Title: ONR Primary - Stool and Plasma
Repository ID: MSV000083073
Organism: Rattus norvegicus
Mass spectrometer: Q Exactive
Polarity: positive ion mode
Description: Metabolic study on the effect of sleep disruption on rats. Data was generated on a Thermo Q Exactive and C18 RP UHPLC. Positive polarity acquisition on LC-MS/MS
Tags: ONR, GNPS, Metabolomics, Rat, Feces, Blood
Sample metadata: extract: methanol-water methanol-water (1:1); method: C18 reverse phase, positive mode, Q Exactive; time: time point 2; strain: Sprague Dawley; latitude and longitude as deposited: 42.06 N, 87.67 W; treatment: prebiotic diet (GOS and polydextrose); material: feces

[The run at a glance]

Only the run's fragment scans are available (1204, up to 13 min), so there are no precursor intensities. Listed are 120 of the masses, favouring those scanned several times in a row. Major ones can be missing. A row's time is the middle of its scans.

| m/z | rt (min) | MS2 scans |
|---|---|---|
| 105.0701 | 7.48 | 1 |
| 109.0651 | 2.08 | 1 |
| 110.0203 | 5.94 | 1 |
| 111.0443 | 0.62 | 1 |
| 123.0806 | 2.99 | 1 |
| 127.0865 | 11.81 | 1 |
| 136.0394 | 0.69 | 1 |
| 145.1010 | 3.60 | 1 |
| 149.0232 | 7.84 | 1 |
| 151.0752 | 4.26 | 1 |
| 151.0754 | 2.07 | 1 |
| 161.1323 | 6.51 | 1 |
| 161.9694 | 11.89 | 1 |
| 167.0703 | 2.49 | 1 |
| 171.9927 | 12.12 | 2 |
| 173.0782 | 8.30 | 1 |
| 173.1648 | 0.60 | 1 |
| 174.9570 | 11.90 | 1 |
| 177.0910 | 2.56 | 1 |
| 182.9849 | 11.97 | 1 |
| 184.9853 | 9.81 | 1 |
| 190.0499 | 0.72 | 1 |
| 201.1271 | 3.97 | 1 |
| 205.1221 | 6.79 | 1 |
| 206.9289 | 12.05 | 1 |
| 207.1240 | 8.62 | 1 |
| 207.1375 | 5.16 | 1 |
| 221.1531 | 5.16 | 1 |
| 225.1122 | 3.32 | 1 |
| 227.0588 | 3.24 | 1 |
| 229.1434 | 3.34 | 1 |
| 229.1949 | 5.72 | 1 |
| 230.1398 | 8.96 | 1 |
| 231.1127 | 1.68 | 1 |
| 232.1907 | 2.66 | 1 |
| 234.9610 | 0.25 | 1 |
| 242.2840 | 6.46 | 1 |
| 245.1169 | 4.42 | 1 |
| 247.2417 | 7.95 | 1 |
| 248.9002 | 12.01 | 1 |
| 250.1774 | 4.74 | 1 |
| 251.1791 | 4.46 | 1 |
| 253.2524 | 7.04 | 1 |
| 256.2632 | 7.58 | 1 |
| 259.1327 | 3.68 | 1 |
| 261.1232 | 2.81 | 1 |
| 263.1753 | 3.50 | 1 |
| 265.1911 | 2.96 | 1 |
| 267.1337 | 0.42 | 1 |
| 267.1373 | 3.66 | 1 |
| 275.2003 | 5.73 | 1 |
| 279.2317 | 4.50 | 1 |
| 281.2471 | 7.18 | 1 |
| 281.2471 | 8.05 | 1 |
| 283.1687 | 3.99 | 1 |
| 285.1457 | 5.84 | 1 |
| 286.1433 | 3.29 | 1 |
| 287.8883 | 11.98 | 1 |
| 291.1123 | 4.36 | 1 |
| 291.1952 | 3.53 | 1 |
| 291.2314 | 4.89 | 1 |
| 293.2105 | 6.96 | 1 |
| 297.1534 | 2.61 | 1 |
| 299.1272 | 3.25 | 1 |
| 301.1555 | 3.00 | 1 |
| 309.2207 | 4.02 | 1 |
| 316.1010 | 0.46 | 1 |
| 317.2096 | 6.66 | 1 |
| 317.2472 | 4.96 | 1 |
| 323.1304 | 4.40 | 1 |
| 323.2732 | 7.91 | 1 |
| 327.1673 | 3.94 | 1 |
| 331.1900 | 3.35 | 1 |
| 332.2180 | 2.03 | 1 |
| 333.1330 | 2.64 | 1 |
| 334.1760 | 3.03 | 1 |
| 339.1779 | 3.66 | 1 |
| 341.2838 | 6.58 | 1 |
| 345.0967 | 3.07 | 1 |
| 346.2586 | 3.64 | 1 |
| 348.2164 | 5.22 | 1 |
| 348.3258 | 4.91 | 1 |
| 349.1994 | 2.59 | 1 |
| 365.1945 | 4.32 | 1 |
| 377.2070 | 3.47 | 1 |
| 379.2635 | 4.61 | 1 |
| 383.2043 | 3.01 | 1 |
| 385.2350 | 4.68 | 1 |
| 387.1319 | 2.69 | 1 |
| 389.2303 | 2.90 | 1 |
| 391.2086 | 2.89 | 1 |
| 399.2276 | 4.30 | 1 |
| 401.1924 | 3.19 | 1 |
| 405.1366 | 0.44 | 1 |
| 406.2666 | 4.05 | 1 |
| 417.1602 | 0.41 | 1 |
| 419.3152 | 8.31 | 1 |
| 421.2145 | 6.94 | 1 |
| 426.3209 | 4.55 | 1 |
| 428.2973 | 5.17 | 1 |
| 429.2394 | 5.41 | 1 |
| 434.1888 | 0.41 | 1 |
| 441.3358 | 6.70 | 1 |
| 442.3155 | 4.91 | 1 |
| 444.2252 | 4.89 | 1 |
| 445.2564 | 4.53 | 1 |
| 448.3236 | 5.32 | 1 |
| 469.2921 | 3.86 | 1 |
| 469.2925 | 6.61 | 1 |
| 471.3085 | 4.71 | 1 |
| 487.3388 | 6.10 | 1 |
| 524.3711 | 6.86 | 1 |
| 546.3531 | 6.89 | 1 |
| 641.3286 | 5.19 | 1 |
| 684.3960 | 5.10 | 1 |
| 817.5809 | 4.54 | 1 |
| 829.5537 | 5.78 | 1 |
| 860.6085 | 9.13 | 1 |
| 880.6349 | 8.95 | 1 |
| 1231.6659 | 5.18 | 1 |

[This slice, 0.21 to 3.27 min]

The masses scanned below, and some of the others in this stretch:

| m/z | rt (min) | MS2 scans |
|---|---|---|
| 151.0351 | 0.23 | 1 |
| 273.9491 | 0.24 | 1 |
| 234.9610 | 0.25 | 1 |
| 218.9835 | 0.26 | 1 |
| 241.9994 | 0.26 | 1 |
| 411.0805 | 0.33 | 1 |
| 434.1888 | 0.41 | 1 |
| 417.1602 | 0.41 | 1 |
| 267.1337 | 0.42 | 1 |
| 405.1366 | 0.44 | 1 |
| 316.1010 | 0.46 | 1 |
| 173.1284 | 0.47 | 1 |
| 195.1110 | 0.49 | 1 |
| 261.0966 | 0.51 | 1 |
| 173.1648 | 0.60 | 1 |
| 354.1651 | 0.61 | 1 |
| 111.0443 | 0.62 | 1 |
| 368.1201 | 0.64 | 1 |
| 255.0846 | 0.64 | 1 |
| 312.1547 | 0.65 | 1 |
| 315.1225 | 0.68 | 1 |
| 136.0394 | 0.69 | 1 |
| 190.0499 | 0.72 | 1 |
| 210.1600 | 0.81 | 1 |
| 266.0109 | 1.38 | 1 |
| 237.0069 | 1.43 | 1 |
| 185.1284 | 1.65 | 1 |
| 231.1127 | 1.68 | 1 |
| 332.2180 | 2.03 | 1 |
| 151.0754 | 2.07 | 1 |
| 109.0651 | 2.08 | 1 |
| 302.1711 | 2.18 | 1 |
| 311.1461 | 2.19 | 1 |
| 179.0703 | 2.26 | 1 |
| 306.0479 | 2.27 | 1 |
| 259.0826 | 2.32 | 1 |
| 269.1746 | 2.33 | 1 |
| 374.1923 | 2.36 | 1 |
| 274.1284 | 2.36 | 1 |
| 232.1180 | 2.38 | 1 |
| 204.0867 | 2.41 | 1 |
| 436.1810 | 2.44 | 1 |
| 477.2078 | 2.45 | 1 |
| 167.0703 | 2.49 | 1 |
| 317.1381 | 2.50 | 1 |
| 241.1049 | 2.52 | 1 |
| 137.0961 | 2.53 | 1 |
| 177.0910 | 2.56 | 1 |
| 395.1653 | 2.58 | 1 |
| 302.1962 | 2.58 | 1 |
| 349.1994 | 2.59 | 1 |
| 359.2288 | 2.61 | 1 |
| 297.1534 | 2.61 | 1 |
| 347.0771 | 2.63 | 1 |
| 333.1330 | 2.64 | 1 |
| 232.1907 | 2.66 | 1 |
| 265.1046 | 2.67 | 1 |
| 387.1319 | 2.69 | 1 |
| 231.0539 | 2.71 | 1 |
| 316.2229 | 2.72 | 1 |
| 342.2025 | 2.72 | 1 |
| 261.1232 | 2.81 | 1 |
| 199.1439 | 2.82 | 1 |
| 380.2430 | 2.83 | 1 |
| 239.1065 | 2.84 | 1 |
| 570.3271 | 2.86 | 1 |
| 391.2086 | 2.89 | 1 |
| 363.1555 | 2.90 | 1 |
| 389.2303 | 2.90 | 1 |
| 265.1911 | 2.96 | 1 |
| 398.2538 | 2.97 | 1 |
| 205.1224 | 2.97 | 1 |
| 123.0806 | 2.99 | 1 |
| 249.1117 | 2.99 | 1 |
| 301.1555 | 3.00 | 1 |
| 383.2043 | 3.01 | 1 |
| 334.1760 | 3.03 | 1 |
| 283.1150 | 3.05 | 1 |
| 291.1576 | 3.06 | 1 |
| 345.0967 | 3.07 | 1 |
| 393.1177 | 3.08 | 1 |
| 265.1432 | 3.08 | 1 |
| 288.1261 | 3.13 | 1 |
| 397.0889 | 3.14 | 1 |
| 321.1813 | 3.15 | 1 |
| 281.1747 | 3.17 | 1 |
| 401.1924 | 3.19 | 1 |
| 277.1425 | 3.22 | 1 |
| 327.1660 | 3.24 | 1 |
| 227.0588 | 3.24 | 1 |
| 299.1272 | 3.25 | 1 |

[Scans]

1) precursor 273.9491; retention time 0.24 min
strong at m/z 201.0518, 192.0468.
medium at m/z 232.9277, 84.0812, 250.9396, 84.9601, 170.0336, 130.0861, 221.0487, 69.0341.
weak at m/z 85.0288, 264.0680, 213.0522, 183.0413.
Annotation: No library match. No confident formula. Fragments with one fitting formula: 69.0341 C4H5O+.

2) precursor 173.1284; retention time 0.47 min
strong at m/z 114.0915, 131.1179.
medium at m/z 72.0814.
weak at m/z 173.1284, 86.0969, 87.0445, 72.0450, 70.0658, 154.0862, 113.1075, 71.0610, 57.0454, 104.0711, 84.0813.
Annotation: Level 2: N-(4-acetamidobutyl)acetamide | C8H16N2O2 | [M+H]+ | C(C)(=O)NCCCCNC(C)=O. Class: Organic acids and derivatives / Carboxylic acids and derivatives.
Fragment ions:
173.1284 precursor
131.1179 C6H15N2O+ loss of C2H2O
114.0915 C6H12NO+ loss of C2H5NO
113.1075 C6H13N2+ loss of C2H4O2
104.0711 C4H10NO2+ loss of C4H7N
87.0445 C4H7O2+ loss of C4H10N2
86.0969 C5H12N+ loss of C3H5NO2
84.0813 C5H10N+ loss of C3H7NO2
72.0814 C4H10N+ loss of C4H7NO2
72.0450 C3H6NO+ loss of C5H11NO
71.0610 C3H7N2+ loss of C5H10O2
70.0658 C4H8N+ loss of C4H9NO2
57.0454 C2H5N2+ loss of C6H12O2

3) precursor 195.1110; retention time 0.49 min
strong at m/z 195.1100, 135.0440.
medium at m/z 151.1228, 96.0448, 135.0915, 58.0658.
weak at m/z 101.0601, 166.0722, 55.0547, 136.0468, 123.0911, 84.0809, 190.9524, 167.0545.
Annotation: Appears at about the same time as scan 2, and the two masses fit one molecule, C8H16N2O2, as [M+H]+ there and [M+Na]+ here. That would make the ion C8H16N2NaO2+.
Fragment ions:
195.1100 precursor
135.0915 C8H11N2+
123.0911 C7H11N2+
101.0601 C5H9O2+ loss of C3H7N2Na
96.0448 C5H6NO+
84.0809 C5H10N+ loss of C3H6NNaO2
58.0658 C3H8N+ loss of C5H8NNaO2
55.0547 C4H7+ loss of C4H9N2NaO2

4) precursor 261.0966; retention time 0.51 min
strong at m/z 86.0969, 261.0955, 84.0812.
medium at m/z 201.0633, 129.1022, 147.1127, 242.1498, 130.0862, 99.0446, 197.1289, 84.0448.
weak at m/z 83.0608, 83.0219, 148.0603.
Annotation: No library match. No confident formula. Neutral losses: C6H10O5 to 99.0446. Fragments with one fitting formula: 130.0862 C6H12NO2+, 129.1022 C6H13N2O+, 99.0446 C5H7O2+, 86.0969 C5H12N+, 84.0812 C5H10N+, 84.0448 C4H6NO+, 83.0608 C4H7N2+. Commonly read as 86.0969 (leucine or isoleucine immonium), 84.0812 (lysine or pipecolate immonium), 84.0448 (glutamate or glutamine fragment), though other structures fit.

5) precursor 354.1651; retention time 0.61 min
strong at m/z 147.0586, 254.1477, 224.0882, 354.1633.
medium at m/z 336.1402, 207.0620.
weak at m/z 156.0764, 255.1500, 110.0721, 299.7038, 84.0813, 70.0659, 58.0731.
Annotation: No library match. No confident formula. Fragments with one fitting formula: 156.0764 C6H10N3O2+, 84.0813 C5H10N+.

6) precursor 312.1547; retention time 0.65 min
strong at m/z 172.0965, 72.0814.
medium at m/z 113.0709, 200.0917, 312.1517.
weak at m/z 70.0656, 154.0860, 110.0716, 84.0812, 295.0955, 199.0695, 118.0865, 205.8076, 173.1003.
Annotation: Likely formula C14H21N3O5 ([M+H]+, ion C14H22N3O5+). (p = 0.82).
Fragment ions:
200.0917 C9H14NO4+ loss of C5H8N2O
172.0965 C8H14NO3+ loss of C6H8N2O2
154.0860 C8H12NO2+ loss of C6H10N2O3
118.0865 C5H12NO2+ loss of C9H10N2O3
113.0709 C5H9N2O+ loss of C9H13NO4
110.0716 C5H8N3+
84.0812 C5H10N+
72.0814 C4H10N+
70.0656 C4H8N+

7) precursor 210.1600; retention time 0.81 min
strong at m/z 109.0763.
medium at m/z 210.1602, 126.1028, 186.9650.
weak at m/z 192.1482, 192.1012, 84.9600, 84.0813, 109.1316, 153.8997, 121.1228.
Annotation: Likely formula C11H19N3O ([M+H]+, ion C11H20N3O+). The call may need more than this one scan. (p = 0.70).
Fragment ions:
210.1602 precursor
126.1028 C6H12N3+ loss of C5H8O
109.0763 C6H9N2+ loss of C5H11NO
84.0813 C5H10N+ loss of C6H10N2O

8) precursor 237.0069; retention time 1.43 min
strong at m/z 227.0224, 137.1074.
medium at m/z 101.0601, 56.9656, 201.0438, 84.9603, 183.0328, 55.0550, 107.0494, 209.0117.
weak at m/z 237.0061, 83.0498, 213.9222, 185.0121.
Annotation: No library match. No confident formula. Neutral losses: CO to 209.0117. Fragments with one fitting formula: 101.0601 C5H9O2+, 83.0498 C5H7O+.

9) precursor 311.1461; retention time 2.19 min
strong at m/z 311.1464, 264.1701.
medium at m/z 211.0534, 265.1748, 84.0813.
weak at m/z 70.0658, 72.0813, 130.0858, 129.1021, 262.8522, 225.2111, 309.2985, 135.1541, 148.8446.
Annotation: Best ion formula, uncertain: C12H19N6O4+. This ion alone may not settle the call.

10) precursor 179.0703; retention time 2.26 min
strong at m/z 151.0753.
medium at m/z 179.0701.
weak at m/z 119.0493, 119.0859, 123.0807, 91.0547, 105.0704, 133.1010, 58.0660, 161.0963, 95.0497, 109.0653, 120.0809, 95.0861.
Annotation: Ion formula C10H11O3+; adduct and structure open. (p = 1.00).
Fragment ions:
179.0701 precursor
151.0753 C9H11O2+ loss of CO
123.0807 C8H11O+ loss of C2O2
119.0493 C8H7O+ loss of C2H4O2
109.0653 C7H9O+ loss of C3H2O2
105.0704 C8H9+ loss of C2H2O3
95.0497 C6H7O+ loss of C4H4O2
91.0547 C7H7+ loss of C3H4O3

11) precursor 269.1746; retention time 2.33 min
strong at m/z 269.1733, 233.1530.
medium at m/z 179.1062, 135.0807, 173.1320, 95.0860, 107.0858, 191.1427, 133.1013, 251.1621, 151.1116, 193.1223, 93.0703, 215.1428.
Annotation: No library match. No confident formula. Neutral losses: 2 H2O to 233.1530, 3 H2O to 215.1428. Fragments with one fitting formula: 151.1116 C10H15O+, 135.0807 C9H11O+, 133.1013 C10H13+, 107.0858 C8H11+, 95.0860 C7H11+, 93.0703 C7H9+.

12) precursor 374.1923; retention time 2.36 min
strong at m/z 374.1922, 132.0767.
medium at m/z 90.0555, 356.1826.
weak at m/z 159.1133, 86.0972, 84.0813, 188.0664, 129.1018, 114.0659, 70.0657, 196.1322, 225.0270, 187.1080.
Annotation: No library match. Candidate ion formulas, none certain: C16H28N3O7+, score 0.73. If right, neutral C16H27N3O7, [M+H]+. If C16H28N3O7+: peaks explained: 356.1826 C16H26N3O6+, 188.0664 C6H10N3O4+, 187.1080 C8H15N2O3+, 159.1133 C7H15N2O2+, 132.0767 C4H10N3O2+, 129.1018 C6H13N2O+, 114.0659 C4H8N3O+, 90.0555 C3H8NO2+, 86.0972 C5H12N+, 84.0813 C5H10N+, 70.0657 C4H8N+. Neutral losses: H2O to 356.1826.

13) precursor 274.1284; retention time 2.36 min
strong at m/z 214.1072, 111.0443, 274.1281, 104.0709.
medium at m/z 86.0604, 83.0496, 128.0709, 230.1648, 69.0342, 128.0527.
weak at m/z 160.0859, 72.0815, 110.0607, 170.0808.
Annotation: Ion formula C12H20NO6+; adduct and structure open. (p = 0.93).
Fragment ions:
274.1281 precursor
214.1072 C10H16NO4+ loss of C2H4O2
170.0808 C8H12NO3+ loss of C4H8O3
128.0709 C6H10NO2+ loss of C6H10O4
111.0443 C6H7O2+ loss of C6H13NO4
110.0607 C6H8NO+ loss of C6H12O5
104.0709 C4H10NO2+ loss of C8H10O4
86.0604 C4H8NO+ loss of C8H12O5
83.0496 C5H7O+ loss of C7H13NO5
72.0815 C4H10N+
69.0342 C4H5O+

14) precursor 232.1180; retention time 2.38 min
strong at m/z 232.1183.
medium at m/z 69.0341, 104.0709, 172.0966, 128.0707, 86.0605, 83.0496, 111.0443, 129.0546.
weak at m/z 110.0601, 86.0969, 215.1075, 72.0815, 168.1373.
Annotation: Ion formula C10H18NO5+; adduct and structure open. (p = 0.99).
Fragment ions:
232.1183 precursor
172.0966 C8H14NO3+ loss of C2H4O2
129.0546 C6H9O3+ loss of C4H9NO2
128.0707 C6H10NO2+ loss of C4H8O3
111.0443 C6H7O2+ loss of C4H11NO3
110.0601 C6H8NO+ loss of C4H10O4
104.0709 C4H10NO2+ loss of C6H8O3
86.0969 C5H12N+ loss of C5H6O5
86.0605 C4H8NO+ loss of C6H10O4
83.0496 C5H7O+ loss of C5H11NO4
72.0815 C4H10N+ loss of C6H8O5
69.0341 C4H5O+ loss of C6H13NO4

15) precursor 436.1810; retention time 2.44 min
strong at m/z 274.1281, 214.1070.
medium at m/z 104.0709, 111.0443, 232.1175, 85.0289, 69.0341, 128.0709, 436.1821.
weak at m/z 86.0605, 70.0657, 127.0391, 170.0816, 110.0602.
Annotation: Best ion formula, uncertain: C18H30NO11+. (p = 0.76).
Fragment ions:
436.1821 precursor
274.1281 C12H20NO6+ loss of C6H10O5
232.1175 C10H18NO5+
214.1070 C10H16NO4+
170.0816 C8H12NO3+
128.0709 C6H10NO2+
127.0391 C6H7O3+
111.0443 C6H7O2+
110.0602 C6H8NO+
104.0709 C4H10NO2+
86.0605 C4H8NO+
85.0289 C4H5O2+
70.0657 C4H8N+
69.0341 C4H5O+

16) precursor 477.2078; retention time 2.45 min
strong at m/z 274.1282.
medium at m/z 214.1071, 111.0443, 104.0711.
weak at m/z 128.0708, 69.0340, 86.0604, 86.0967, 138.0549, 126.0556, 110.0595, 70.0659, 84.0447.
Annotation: Best ion formula, uncertain: C20H33N2O11+. This ion alone may not settle the call. (p = 0.74).
Fragment ions:
274.1282 C12H20NO6+
214.1071 C10H16NO4+
138.0549 C7H8NO2+
128.0708 C6H10NO2+
126.0556 C6H8NO2+
111.0443 C6H7O2+
110.0595 C6H8NO+
104.0711 C4H10NO2+
86.0967 C5H12N+
86.0604 C4H8NO+
84.0447 C4H6NO+
70.0659 C4H8N+
69.0340 C4H5O+

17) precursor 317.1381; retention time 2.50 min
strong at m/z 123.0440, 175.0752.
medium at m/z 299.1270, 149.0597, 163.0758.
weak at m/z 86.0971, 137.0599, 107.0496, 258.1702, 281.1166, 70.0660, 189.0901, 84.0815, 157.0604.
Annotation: Level 4: C18H21O5+.
Fragment ions:
299.1270 C18H19O4+ loss of H2O
281.1166 C18H17O3+ loss of 2 H2O
175.0752 C11H11O2+ loss of C7H10O3
163.0758 C10H11O2+ loss of C8H10O3
149.0597 C9H9O2+ loss of C9H12O3
137.0599 C8H9O2+ loss of C10H12O3
123.0440 C7H7O2+ loss of C11H14O3
107.0496 C7H7O+

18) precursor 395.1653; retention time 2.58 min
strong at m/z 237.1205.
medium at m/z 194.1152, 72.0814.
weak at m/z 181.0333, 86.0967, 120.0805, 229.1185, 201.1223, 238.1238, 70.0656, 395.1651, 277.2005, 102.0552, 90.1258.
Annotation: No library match. No confident formula. Fragments with one fitting formula: 86.0967 C5H12N+, 72.0814 C4H10N+.

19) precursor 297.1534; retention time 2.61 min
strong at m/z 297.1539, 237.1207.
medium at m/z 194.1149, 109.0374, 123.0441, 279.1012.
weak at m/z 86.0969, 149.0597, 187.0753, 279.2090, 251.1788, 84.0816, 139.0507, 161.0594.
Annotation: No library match. No confident formula. Fragments with one fitting formula: 123.0441 C7H7O2+, 86.0969 C5H12N+. Commonly read as 86.0969 (leucine or isoleucine immonium), though other structures fit.

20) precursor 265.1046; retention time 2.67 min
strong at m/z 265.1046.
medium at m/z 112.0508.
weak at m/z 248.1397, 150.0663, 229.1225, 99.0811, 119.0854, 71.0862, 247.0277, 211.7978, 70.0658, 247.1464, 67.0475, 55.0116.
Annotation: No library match. No confident formula. Fragments with one fitting formula: 119.0854 C9H11+, 112.0508 C4H6N3O+, 99.0811 C6H11O+, 70.0658 C4H8N+. Commonly read as 70.0658 (proline immonium), though other structures fit.

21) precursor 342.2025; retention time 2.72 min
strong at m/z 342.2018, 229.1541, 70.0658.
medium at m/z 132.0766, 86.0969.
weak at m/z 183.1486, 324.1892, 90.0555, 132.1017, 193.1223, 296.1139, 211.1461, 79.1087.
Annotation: Best ion formula, uncertain: C16H28N3O5+. The call may need more than this one scan. (p = 0.64).
Fragment ions:
342.2018 precursor
229.1541 C11H21N2O3+ loss of C5H7NO2
193.1223 C12H17O2+ loss of C4H11N3O3
183.1486 C10H19N2O+ loss of C6H9NO4
132.1017 C6H14NO2+
132.0766 C4H10N3O2+
90.0555 C3H8NO2+
86.0969 C5H12N+
70.0658 C4H8N+

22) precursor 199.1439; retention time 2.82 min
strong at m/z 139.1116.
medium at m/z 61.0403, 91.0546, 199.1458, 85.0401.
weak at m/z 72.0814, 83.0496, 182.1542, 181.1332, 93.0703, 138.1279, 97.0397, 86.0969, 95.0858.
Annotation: Likely formula C10H18N2O2 ([M+H]+, ion C10H19N2O2+). (p = 0.83).
Fragment ions:
199.1458 precursor
181.1332 C10H17N2O+ loss of H2O
139.1116 C9H15O+ loss of CH4N2O
138.1279 C9H16N+ loss of CH3NO2
97.0397 C4H5N2O+ loss of C6H14O
95.0858 C7H11+ loss of C3H8N2O2
93.0703 C7H9+ loss of C3H10N2O2
91.0546 C7H7+
86.0969 C5H12N+ loss of C5H7NO2
85.0401 C3H5N2O+ loss of C7H14O
83.0496 C5H7O+ loss of C5H12N2O
72.0814 C4H10N+ loss of C6H9NO2

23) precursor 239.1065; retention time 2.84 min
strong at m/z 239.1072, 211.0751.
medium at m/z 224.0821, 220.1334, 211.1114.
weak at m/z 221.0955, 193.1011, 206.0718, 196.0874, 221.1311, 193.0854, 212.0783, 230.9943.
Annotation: Ion formula C16H15O2+; adduct and structure open. A better scan would help confirm this. (p = 0.98).
Fragment ions:
239.1072 precursor
221.0955 C16H13O+ loss of H2O
211.1114 C15H15O+ loss of CO
211.0751 C14H11O2+ loss of C2H4
193.1011 C15H13+ loss of CH2O2

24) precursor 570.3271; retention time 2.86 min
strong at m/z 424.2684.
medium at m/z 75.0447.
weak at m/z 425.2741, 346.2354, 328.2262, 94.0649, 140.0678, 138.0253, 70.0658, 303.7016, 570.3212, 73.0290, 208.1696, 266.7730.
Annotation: Likely formula C29H47NO10 ([M+H]+, ion C29H48NO10+). (p = 0.87).
Fragment ions:
570.3212 precursor
424.2684 C23H38NO6+ loss of C6H10O4
208.1696 C13H22NO+
94.0649 C6H8N+
75.0447 C3H7O2+
73.0290 C3H5O2+
70.0658 C4H8N+

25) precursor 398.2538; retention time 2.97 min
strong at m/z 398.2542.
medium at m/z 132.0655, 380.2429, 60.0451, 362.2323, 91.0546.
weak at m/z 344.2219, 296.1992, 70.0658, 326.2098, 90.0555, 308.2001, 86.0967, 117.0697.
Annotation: Best ion formula, uncertain: C21H36NO6+. (p = 0.74).
Fragment ions:
398.2542 precursor
380.2429 C21H34NO5+ loss of H2O
362.2323 C21H32NO4+ loss of 2 H2O
344.2219 C21H30NO3+ loss of 3 H2O
326.2098 C18H30O5+•
308.2001 C21H26NO+
296.1992 C17H28O4+•
132.0655 C5H10NO3+
117.0697 C9H9+
91.0546 C7H7+
90.0555 C3H8NO2+
86.0967 C5H12N+
70.0658 C4H8N+
60.0451 C2H6NO+

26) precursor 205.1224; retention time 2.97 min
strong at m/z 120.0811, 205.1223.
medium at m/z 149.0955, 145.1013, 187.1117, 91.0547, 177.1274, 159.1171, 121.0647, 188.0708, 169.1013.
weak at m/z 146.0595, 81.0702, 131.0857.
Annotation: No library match. No confident formula. Neutral losses: H2O to 187.1117, CO to 177.1274, CH2O2 to 159.1171, C2H4O2 to 145.1013. Fragments with one fitting formula: 159.1171 C12H15+, 145.1013 C11H13+, 131.0857 C10H11+, 121.0647 C8H9O+, 91.0547 C7H7+, 81.0702 C6H9+. Commonly read as 91.0547 (benzyl or tropylium), though other structures fit.

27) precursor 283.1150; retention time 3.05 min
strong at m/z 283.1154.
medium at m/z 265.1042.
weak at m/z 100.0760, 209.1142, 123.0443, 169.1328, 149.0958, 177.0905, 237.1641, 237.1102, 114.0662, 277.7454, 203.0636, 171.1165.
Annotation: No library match. Candidate ion formulas, none certain: C10H15N6O4+, score 0.82. If right, neutral C10H14N6O4, [M+H]+. If C10H15N6O4+: assigned ions: 265.1042 C10H13N6O3+, 237.1102 C9H13N6O2+, 209.1142 C8H13N6O+, 114.0662 C4H8N3O+, 100.0760 C5H10NO+. Neutral losses: H2O to 265.1042, CH2O2 to 237.1102, C2H2O3 to 209.1142.

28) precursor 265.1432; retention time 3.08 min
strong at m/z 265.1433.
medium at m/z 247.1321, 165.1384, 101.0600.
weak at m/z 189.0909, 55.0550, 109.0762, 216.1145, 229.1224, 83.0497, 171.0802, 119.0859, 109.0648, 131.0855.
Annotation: Likely formula C15H20O4 ([M+H]+, ion C15H21O4+). (p = 0.70).
Fragment ions:
265.1433 precursor
229.1224 C15H17O2+ loss of 2 H2O
216.1145 C14H16O2+•
189.0909 C12H13O2+ loss of C3H8O2
171.0802 C12H11O+
131.0855 C10H11+ loss of C5H10O4
119.0859 C9H11+ loss of C6H10O4
109.0648 C7H9O+ loss of C8H12O3
101.0600 C5H9O2+ loss of C10H12O2
83.0497 C5H7O+ loss of C10H14O3
55.0550 C4H7+

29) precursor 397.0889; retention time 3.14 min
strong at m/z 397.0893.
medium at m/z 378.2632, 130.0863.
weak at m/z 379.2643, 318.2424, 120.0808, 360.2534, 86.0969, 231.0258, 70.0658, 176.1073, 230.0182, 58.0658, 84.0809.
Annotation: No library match. No confident formula. Fragments with one fitting formula: 130.0863 C6H12NO2+, 120.0808 C8H10N+, 86.0969 C5H12N+, 84.0809 C5H10N+, 70.0658 C4H8N+. Commonly read as 120.0808 (phenylalanine immonium), 86.0969 (leucine or isoleucine immonium), though other structures fit.

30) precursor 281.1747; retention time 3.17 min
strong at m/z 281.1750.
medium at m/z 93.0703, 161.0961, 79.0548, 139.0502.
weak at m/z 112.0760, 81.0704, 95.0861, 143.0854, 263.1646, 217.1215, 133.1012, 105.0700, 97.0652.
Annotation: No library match. No confident formula. Neutral losses: H2O to 263.1646. Fragments with one fitting formula: 133.1012 C10H13+, 105.0700 C8H9+, 97.0652 C6H9O+, 95.0861 C7H11+, 93.0703 C7H9+, 81.0704 C6H9+, 79.0548 C6H7+.

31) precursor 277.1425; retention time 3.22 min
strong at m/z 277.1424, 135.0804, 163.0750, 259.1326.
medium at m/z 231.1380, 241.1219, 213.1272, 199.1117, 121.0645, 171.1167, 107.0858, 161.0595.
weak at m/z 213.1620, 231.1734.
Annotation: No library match. No confident formula. Neutral losses: H2O to 259.1326, 2 H2O to 241.1219, CH2O2 to 231.1380, CH2O2 + H2O to 213.1272. Fragments with one fitting formula: 171.1167 C13H15+, 135.0804 C9H11O+, 121.0645 C8H9O+, 107.0858 C8H11+.

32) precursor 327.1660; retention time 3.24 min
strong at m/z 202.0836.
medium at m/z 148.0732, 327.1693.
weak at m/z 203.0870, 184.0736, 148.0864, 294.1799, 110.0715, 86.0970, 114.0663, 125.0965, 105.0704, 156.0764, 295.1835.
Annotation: Best ion formula, uncertain: C17H24N2NaO3+. (p = 0.69).
Fragment ions:
327.1693 precursor
202.0836 C10H13NNaO2+ loss of C7H11NO
148.0732 C7H11NNaO+ loss of C10H13NO2

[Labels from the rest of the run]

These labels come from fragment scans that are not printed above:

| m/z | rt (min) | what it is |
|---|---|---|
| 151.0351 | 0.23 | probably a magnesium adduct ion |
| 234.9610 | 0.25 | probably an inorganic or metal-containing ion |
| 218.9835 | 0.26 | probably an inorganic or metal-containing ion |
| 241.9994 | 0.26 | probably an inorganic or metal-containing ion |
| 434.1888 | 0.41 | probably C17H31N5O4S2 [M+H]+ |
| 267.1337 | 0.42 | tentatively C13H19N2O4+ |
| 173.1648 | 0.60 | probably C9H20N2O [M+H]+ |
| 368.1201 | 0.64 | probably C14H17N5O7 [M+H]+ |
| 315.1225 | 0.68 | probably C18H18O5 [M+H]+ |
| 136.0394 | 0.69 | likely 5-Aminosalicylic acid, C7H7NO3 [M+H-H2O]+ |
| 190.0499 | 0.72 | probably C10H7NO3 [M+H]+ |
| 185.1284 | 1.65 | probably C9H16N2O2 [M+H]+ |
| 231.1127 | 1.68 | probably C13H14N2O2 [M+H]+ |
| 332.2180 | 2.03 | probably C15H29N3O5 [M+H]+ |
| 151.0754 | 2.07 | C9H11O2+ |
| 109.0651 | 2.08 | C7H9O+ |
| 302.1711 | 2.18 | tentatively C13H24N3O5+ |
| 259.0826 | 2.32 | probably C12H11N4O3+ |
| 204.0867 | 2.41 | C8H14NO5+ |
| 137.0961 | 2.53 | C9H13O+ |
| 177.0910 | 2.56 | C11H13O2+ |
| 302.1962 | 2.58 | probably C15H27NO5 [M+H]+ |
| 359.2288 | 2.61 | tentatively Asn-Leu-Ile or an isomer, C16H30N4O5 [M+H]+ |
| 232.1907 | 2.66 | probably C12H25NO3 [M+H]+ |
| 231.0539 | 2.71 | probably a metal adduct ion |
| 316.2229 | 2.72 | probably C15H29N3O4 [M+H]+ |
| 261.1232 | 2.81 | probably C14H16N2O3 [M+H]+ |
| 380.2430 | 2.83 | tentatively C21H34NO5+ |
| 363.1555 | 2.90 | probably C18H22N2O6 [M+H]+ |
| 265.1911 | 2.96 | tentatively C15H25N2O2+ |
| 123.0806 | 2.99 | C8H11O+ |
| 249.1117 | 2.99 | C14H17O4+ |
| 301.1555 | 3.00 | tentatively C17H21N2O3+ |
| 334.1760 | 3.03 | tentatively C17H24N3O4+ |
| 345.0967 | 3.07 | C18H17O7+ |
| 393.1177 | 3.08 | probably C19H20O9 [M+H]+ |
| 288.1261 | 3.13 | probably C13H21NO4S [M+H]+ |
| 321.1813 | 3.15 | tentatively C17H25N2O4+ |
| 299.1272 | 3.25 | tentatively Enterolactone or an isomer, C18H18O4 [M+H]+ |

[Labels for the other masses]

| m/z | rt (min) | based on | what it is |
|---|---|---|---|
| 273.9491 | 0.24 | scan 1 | unlabelled |
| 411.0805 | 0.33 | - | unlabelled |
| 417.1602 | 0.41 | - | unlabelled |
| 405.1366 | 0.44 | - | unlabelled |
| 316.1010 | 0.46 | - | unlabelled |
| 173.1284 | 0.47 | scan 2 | putatively N-(4-acetamidobutyl)acetamide, C8H16N2O2 [M+H]+ |
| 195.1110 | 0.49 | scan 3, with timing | probably [M+Na]+ of the molecule that gives 173.1284 (putatively N-(4-acetamidobutyl)acetamide) |
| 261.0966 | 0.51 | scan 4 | unlabelled |
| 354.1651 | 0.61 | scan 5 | unlabelled |
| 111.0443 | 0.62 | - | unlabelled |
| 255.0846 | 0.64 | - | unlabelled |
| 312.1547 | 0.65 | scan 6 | probably C14H21N3O5 [M+H]+ |
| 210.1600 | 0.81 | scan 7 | probably C11H19N3O [M+H]+ |
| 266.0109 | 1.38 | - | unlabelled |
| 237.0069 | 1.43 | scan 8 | unlabelled |
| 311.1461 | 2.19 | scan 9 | tentatively C12H19N6O4+ |
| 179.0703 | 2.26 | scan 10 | C10H11O3+ |
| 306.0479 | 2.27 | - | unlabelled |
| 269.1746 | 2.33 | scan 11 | unlabelled |
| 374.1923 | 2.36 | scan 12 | unlabelled |
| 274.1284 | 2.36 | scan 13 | C12H20NO6+ |
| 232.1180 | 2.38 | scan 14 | C10H18NO5+ |
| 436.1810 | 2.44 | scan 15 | tentatively C18H30NO11+ |
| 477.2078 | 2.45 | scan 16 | tentatively C20H33N2O11+ |
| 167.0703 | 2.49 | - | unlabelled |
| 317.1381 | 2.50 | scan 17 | C18H21O5+ |
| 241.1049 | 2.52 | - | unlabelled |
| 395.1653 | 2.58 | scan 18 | unlabelled |
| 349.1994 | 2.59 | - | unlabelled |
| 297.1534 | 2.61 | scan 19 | unlabelled |
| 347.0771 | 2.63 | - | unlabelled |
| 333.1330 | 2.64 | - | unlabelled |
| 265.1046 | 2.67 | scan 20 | unlabelled |
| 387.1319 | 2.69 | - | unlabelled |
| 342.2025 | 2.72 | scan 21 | tentatively C16H28N3O5+ |
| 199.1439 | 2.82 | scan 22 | probably C10H18N2O2 [M+H]+ |
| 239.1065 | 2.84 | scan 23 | probably C16H15O2+ |
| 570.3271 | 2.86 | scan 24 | probably C29H47NO10 [M+H]+ |
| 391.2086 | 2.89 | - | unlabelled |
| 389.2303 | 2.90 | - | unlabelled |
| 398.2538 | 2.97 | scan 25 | tentatively C21H36NO6+ |
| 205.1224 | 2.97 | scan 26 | unlabelled |
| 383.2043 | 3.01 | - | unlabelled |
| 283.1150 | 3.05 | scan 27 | unlabelled |
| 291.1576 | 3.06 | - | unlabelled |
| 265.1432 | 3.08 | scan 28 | probably C15H20O4 [M+H]+ |
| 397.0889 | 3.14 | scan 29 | unlabelled |
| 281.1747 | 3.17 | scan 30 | unlabelled |
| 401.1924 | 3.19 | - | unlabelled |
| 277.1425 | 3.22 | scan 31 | unlabelled |
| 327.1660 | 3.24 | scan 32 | tentatively C17H24N2NaO3+ |
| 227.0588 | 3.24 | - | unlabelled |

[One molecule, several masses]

- At 0.47 min, 2 masses probably come from one molecule, putatively N-(4-acetamidobutyl)acetamide (C8H16N2O2): 173.1284 [M+H]+ and 195.1110 [M+Na]+.